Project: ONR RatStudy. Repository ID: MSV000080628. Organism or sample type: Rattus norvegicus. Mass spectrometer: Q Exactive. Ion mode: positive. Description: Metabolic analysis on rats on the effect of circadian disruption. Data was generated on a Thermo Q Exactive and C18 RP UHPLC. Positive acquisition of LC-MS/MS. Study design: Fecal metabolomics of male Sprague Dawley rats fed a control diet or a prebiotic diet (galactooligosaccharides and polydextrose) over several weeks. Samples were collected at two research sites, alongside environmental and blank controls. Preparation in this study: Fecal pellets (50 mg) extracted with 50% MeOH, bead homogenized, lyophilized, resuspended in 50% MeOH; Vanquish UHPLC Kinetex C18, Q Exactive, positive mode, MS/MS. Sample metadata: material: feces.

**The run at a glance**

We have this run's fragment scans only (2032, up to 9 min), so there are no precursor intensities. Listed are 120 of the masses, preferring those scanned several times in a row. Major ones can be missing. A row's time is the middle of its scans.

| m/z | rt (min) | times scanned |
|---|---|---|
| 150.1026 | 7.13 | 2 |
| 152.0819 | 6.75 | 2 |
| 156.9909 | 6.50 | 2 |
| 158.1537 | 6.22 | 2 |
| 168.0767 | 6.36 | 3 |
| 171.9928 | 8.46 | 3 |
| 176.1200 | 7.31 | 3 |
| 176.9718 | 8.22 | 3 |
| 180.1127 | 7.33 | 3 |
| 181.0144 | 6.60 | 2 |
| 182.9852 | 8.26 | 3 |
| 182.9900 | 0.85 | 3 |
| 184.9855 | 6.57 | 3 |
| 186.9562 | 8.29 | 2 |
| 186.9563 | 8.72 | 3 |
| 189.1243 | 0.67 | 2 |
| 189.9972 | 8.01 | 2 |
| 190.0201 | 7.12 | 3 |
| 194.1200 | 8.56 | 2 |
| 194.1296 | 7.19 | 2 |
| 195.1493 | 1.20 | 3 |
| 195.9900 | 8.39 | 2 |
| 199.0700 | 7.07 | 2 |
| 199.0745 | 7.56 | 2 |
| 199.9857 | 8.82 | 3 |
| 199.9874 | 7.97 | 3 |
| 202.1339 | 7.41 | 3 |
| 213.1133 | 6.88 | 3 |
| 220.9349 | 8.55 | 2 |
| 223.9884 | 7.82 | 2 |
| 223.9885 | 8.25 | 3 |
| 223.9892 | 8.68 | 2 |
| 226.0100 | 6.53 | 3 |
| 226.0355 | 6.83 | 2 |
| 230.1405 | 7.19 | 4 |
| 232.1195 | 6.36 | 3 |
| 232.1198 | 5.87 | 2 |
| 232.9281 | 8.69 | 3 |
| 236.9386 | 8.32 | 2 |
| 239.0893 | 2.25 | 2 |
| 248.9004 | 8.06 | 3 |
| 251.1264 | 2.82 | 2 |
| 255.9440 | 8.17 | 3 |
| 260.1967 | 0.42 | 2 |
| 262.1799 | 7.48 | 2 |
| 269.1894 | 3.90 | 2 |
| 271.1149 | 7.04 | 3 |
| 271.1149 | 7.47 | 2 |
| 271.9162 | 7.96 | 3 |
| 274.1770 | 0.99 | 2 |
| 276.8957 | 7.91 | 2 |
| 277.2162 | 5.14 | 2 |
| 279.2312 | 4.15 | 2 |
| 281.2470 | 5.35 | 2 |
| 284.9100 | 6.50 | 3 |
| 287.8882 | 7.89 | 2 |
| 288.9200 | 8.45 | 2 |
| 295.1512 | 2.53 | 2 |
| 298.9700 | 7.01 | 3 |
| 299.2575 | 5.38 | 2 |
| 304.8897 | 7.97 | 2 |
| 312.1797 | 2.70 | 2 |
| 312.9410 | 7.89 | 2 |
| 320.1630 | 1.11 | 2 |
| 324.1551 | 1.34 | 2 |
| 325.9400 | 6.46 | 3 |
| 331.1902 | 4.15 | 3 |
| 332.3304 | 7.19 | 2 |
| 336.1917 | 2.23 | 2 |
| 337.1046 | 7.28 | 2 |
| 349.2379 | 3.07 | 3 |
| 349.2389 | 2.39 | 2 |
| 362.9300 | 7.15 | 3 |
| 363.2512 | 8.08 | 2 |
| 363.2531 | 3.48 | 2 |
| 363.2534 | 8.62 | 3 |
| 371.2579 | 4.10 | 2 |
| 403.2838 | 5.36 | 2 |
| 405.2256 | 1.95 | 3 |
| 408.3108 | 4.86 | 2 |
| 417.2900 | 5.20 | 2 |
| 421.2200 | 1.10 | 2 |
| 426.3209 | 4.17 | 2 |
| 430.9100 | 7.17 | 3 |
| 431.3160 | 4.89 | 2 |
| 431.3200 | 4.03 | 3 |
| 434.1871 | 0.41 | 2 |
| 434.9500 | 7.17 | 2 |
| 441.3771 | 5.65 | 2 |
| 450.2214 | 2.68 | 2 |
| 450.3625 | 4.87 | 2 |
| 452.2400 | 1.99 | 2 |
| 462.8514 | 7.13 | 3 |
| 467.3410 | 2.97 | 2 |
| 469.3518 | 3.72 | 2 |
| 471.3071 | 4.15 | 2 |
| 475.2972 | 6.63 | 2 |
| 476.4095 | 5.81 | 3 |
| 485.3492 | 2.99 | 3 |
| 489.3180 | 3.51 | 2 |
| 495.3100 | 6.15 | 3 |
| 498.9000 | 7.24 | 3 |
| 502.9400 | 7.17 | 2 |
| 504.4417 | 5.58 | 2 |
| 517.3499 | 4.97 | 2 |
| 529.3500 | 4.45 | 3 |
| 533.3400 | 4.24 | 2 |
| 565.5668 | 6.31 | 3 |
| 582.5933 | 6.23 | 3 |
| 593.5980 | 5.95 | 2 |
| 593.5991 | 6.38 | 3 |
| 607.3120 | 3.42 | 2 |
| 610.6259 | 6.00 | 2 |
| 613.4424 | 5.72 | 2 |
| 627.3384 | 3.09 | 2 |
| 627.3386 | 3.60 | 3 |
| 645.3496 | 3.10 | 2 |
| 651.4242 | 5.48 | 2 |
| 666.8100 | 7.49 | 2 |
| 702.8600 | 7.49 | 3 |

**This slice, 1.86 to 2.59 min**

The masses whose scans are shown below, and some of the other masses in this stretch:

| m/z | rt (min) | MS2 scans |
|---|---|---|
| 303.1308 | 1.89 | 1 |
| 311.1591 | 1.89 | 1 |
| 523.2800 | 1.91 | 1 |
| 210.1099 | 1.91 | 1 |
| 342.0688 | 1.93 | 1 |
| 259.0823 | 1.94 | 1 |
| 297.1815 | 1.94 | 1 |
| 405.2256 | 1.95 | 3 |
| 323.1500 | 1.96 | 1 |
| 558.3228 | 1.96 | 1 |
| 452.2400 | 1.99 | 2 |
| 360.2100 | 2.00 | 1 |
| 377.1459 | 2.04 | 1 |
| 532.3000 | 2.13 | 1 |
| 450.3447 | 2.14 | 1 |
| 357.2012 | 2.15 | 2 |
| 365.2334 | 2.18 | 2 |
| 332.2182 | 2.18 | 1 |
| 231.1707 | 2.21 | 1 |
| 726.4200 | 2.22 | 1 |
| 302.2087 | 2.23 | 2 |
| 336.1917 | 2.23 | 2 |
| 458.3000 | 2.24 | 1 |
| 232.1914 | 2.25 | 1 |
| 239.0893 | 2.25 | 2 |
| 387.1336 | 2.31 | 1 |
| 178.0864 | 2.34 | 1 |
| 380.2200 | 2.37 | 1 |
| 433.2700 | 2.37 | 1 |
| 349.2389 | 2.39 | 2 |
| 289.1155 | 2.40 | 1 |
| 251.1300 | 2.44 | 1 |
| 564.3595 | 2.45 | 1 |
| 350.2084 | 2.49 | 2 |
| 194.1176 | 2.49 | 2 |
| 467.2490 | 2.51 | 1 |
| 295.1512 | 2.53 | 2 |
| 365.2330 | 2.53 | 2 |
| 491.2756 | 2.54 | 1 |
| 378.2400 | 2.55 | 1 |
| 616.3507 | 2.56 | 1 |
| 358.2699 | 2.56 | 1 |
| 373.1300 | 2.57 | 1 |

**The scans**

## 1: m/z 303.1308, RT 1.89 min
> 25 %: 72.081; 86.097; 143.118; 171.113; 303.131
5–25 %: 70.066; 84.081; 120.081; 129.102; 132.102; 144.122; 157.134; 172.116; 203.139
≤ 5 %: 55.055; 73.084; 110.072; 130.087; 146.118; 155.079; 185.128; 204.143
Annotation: Ion formula probably C14H20N2NaO4+. This ion alone may not settle the call. Confidence 0.53.
Assigned peaks: 55.055: C4H7+; 70.066: C4H8N+; 72.081: C4H10N+; 84.081: C5H10N+; 86.097: C5H12N+; 120.081: C8H10N+; 129.102: C6H13N2O+; 132.102: C6H14NO2+; 143.118: C7H15N2O+; 157.134: C8H17N2O+; 171.113: C8H15N2O2+; 303.131: precursor

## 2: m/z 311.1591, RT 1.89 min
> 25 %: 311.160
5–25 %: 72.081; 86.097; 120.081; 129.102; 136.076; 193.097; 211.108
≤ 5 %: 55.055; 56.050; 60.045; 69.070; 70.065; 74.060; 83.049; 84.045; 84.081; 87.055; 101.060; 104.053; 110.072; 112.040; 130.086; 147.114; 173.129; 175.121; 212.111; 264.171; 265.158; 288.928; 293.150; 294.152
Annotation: Ion formula probably C15H23N2O5+. A better scan would help confirm this. Confidence 0.78.
Assigned peaks: 55.055: C4H7+; 56.050: C3H6N+; 60.045: C2H6NO+; 69.070: C5H9+; 70.065: C4H8N+; 72.081: C4H10N+; 74.060: C3H8NO+; 83.049: C5H7O+; 84.045: C4H6NO+; 84.081: C5H10N+; 86.097: C5H12N+; 87.055: C3H7N2O+; 101.060: C5H9O2+; 112.040: C5H6NO2+; 120.081: C8H10N+; 129.102: C6H13N2O+; 130.086: C6H12NO2+; 136.076: C8H10NO+; 147.114: C6H15N2O2+; 173.129: C8H17N2O2+; 193.097: C10H13N2O2+; 211.108: C10H15N2O3+; 293.150: C15H21N2O4+; 311.160: precursor

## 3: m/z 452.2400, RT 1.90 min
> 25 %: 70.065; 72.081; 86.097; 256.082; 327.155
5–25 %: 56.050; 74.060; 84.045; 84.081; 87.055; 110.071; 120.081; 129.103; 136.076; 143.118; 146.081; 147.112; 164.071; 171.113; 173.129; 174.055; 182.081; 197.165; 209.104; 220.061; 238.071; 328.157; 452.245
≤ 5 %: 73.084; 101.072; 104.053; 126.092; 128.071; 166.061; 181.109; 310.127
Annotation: Fragments with one fitting formula: 147.112 C6H15N2O2+, 146.081 C6H12NO3+, 129.103 C6H13N2O+, 120.081 C8H10N+, 87.055 C3H7N2O+, 86.097 C5H12N+, 84.081 C5H10N+, 84.045 C4H6NO+, 74.060 C3H8NO+, 72.081 C4H10N+, 70.065 C4H8N+, 56.050 C3H6N+. Candidate ion formulas, none certain: C22H34N3O7+, score 0.11.

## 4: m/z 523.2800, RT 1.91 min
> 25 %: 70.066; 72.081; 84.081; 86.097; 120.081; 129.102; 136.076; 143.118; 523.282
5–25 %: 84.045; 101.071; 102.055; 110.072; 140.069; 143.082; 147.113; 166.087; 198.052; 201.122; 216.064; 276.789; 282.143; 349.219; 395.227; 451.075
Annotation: Fragments with one fitting formula: 120.081 C8H10N+, 102.055 C4H8NO2+, 101.071 C4H9N2O+, 86.097 C5H12N+, 84.081 C5H10N+, 84.045 C4H6NO+, 72.081 C4H10N+, 70.066 C4H8N+.

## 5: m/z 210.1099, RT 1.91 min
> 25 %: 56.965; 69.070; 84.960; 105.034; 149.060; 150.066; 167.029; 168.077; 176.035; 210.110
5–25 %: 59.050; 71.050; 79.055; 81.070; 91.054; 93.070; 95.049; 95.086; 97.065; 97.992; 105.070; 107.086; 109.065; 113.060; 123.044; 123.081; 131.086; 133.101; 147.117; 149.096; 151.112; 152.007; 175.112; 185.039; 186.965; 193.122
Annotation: Ion formula C9H17NNaO3+; adduct and structure open. This ion alone may not settle the call.

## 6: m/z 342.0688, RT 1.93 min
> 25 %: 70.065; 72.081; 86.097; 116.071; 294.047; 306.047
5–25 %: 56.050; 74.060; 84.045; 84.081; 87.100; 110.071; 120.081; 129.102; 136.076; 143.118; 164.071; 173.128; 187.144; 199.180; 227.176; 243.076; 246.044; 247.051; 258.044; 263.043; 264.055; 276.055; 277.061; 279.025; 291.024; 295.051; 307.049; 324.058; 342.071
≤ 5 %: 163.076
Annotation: Neutral losses: 2 H2O to 306.047. Fragments with one fitting formula: 120.081 C8H10N+, 116.071 C5H10NO2+, 86.097 C5H12N+, 84.081 C5H10N+, 84.045 C4H6NO+, 74.060 C3H8NO+, 72.081 C4H10N+, 70.065 C4H8N+, 56.050 C3H6N+.

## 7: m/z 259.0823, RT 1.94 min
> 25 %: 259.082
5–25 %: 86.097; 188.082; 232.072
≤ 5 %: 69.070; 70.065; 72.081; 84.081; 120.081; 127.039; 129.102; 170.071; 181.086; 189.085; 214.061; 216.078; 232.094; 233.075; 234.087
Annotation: C12H11N4O3+; most likely C12H10N4O3 as [M+H]+. No structure assigned. Confidence 0.84.
Ranked candidates for C12H10N4O3 [M+H]+: 11-hydroxylumichrome, Cc1cc2nc3[nH]c(=O)[nH]c(=O)c3nc2cc1CO, p=0.17; 8-methoxy-7-methyl-1H-benzo[g]pteridine-2,4-dione, COc1cc2nc3[nH]c(=O)[nH]c(=O)c3nc2cc1C, p=0.04; 8-(hydroxymethyl)-7-methyl-1H-benzo[g]pteridine-2,4-dione, Cc1cc2nc3c(=O)[nH]c(=O)nc-3[nH]c2cc1CO (in silico), p=0.03; something else, p=0.76
Assigned peaks: 127.039: C6H7O3+; 170.071: C10H8N3+; 188.082: C10H10N3O+; 214.061: C11H8N3O2+; 216.078: C11H10N3O2+; 232.072: C11H10N3O3+; 259.082: precursor

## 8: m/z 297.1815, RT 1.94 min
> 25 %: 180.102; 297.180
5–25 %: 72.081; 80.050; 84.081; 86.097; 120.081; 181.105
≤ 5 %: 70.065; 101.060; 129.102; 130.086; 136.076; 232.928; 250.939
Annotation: Ion formula probably C15H25N2O4+. A better scan would help confirm this. Confidence 0.54.
Assigned peaks: 70.065: C4H8N+; 72.081: C4H10N+; 80.050: C5H6N+; 84.081: C5H10N+; 86.097: C5H12N+; 101.060: C5H9O2+; 120.081: C8H10N+; 129.102: C6H13N2O+; 180.102: C10H14NO2+; 297.180: precursor

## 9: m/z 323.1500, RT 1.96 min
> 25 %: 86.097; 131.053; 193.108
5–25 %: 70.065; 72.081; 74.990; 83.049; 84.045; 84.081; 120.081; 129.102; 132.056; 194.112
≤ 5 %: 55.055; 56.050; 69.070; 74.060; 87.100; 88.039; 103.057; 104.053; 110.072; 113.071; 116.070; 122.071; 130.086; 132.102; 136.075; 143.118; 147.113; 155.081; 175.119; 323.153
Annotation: Fragments with one fitting formula: 120.081 C8H10N+, 86.097 C5H12N+, 84.081 C5H10N+, 84.045 C4H6NO+, 83.049 C5H7O+, 72.081 C4H10N+, 70.065 C4H8N+.

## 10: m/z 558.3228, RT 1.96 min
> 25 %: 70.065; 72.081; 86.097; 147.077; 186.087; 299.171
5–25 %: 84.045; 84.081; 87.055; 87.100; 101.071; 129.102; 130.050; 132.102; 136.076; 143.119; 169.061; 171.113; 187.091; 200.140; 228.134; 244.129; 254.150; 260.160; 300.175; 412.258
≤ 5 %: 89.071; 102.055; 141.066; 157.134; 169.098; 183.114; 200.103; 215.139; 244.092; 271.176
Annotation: Fragments with one fitting formula: 147.077 C5H11N2O3+, 143.119 C7H15N2O+, 132.102 C6H14NO2+, 130.050 C5H8NO3+, 101.071 C4H9N2O+, 87.055 C3H7N2O+, 86.097 C5H12N+, 84.081 C5H10N+, 84.045 C4H6NO+, 72.081 C4H10N+, 70.065 C4H8N+.

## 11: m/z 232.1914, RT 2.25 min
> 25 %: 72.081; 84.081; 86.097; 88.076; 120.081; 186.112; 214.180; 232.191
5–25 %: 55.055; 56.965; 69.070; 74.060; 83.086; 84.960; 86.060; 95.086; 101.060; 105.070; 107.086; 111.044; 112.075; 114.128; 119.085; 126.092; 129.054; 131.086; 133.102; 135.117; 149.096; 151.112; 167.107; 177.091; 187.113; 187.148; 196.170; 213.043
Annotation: C12H26NO3+; most likely C12H25NO3 as [M+H]+. No structure assigned. Confidence 0.88.
Assigned peaks: 55.055: C4H7+; 69.070: C5H9+; 72.081: C4H10N+; 74.060: C3H8NO+; 83.086: C6H11+; 84.081: C5H10N+; 86.060: C4H8NO+; 86.097: C5H12N+; 88.076: C4H10NO+; 95.086: C7H11+; 101.060: C5H9O2+; 105.070: C8H9+; 107.086: C8H11+; 111.044: C6H7O2+; 112.075: C6H10NO+; 114.128: C7H16N+; 119.085: C9H11+; 120.081: C8H10N+; 126.092: C7H12NO+; 133.102: C10H13+; 135.117: C10H15+; 151.112: C10H15O+; 196.170: C12H22NO+; 214.180: C12H24NO2+; 232.191: precursor

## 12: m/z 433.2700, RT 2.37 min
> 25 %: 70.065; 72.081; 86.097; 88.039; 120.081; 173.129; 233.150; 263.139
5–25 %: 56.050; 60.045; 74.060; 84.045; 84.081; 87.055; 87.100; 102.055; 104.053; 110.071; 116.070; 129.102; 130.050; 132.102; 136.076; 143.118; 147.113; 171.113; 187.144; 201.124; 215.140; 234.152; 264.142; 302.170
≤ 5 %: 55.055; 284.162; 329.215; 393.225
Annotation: Candidate ion formulas, none certain: C24H37N2O5+, score 0.77. The first would be C24H36N2O5 as [M+H]+. Assuming C24H37N2O5+: assigned product ions: 263.139 C14H19N2O3+, 233.150 C10H21N2O4+, 215.140 C10H19N2O3+, 201.124 C9H17N2O3+, 187.144 C9H19N2O2+, 173.129 C8H17N2O2+, 171.113 C8H15N2O2+, 147.113 C6H15N2O2+, 143.118 C7H15N2O+, 136.076 C8H10NO+, 132.102 C6H14NO2+, 130.050 C5H8NO3+, 129.102 C6H13N2O+, 120.081 C8H10N+, 116.070 C5H10NO2+, 102.055 C4H8NO2+, 88.039 C3H6NO2+, 87.055 C3H7N2O+, 86.097 C5H12N+, 84.081 C5H10N+, 84.045 C4H6NO+, 74.060 C3H8NO+, 72.081 C4H10N+, 70.065 C4H8N+, 60.045 C2H6NO+, 56.050 C3H6N+.

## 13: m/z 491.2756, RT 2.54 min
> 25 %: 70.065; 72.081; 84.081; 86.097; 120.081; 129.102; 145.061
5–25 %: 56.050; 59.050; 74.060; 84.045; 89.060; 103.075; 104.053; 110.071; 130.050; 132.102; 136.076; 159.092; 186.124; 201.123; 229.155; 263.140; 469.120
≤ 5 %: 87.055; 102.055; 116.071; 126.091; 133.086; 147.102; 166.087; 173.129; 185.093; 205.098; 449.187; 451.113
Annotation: Fragments with one fitting formula: 159.092 C10H11N2+, 145.061 C5H9N2O3+, 130.050 C5H8NO3+, 120.081 C8H10N+, 110.071 C5H8N3+, 89.060 C4H9O2+, 86.097 C5H12N+, 84.081 C5H10N+, 84.045 C4H6NO+, 74.060 C3H8NO+, 72.081 C4H10N+, 70.065 C4H8N+, 59.050 C3H7O+, 56.050 C3H6N+. Candidate ion formulas, none certain: C26H39N2O7+, score 0.27.

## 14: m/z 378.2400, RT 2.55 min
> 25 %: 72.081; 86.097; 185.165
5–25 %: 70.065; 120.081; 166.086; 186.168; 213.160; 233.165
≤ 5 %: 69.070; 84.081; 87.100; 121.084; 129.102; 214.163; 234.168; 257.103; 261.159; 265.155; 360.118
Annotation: C20H32N3O4+; most likely C20H31N3O4 as [M+H]+. No structure assigned. Confidence 0.98. Class: Polypeptides.
Ranked candidates for C20H31N3O4 [M+H]+: Ile-Val-Phe, CCC(C)C(N)C(=O)NC(C(=O)NC(Cc1ccccc1)C(=O)O)C(C)C, p=0.44; Leu-Val-Phe, CC(C)CC(N)C(=O)NC(C(=O)NC(Cc1ccccc1)C(=O)O)C(C)C, p=0.04; Val-Ile-Phe, CCC(C)C(NC(=O)C(N)C(C)C)C(=O)NC(Cc1ccccc1)C(=O)O, p=0.03; something else, p=0.49
Assigned peaks: 70.065: C4H8N+; 72.081: C4H10N+; 86.097: C5H12N+; 120.081: C8H10N+; 166.086: C9H12NO2+; 185.165: C10H21N2O+; 213.160: C11H21N2O2+; 233.165: C14H21N2O+

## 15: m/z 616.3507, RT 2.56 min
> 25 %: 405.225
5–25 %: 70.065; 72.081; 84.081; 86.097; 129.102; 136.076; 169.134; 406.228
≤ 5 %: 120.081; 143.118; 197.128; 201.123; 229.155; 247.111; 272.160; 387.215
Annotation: Fragments with one fitting formula: 86.097 C5H12N+, 84.081 C5H10N+, 72.081 C4H10N+, 70.065 C4H8N+.

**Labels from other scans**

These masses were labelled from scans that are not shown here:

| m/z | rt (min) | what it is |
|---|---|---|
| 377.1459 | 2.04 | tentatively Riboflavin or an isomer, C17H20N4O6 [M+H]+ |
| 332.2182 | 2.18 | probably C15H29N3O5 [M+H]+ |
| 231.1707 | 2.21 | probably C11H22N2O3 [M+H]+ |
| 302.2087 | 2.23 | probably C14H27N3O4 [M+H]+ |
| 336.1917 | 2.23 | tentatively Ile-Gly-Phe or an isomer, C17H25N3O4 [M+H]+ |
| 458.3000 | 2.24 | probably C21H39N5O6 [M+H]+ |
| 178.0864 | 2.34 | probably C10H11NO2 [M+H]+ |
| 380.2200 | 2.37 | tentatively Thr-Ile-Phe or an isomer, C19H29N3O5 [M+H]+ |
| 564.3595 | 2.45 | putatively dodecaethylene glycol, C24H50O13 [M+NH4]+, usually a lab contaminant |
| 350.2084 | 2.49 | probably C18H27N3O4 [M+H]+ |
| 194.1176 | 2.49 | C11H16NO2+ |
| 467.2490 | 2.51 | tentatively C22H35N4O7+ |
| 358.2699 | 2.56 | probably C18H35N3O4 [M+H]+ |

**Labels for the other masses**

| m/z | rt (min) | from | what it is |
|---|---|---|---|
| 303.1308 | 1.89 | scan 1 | tentatively C14H20N2NaO4+ |
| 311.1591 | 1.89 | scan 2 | tentatively C15H23N2O5+ |
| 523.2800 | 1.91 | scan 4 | unlabelled |
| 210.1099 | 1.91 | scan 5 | probably C9H17NNaO3+ |
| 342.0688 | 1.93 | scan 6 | unlabelled |
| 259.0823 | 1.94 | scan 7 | probably C12H10N4O3 [M+H]+ |
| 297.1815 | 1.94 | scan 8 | tentatively C15H25N2O4+ |
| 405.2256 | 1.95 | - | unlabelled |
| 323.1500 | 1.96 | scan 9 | unlabelled |
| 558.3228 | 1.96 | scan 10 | unlabelled |
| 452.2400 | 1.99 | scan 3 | unlabelled |
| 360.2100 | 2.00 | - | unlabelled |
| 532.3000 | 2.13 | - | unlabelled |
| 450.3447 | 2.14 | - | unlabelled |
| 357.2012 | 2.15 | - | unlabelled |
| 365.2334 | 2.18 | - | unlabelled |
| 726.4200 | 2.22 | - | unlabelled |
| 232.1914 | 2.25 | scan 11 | probably C12H25NO3 [M+H]+ |
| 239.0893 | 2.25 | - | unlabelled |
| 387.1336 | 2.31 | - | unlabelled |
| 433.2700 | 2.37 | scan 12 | unlabelled |
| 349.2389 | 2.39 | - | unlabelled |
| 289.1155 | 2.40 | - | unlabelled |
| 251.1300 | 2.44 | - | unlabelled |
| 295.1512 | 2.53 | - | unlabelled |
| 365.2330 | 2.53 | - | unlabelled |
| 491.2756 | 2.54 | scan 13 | unlabelled |
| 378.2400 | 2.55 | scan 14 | probably C20H31N3O4 [M+H]+ |
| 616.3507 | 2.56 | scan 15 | unlabelled |
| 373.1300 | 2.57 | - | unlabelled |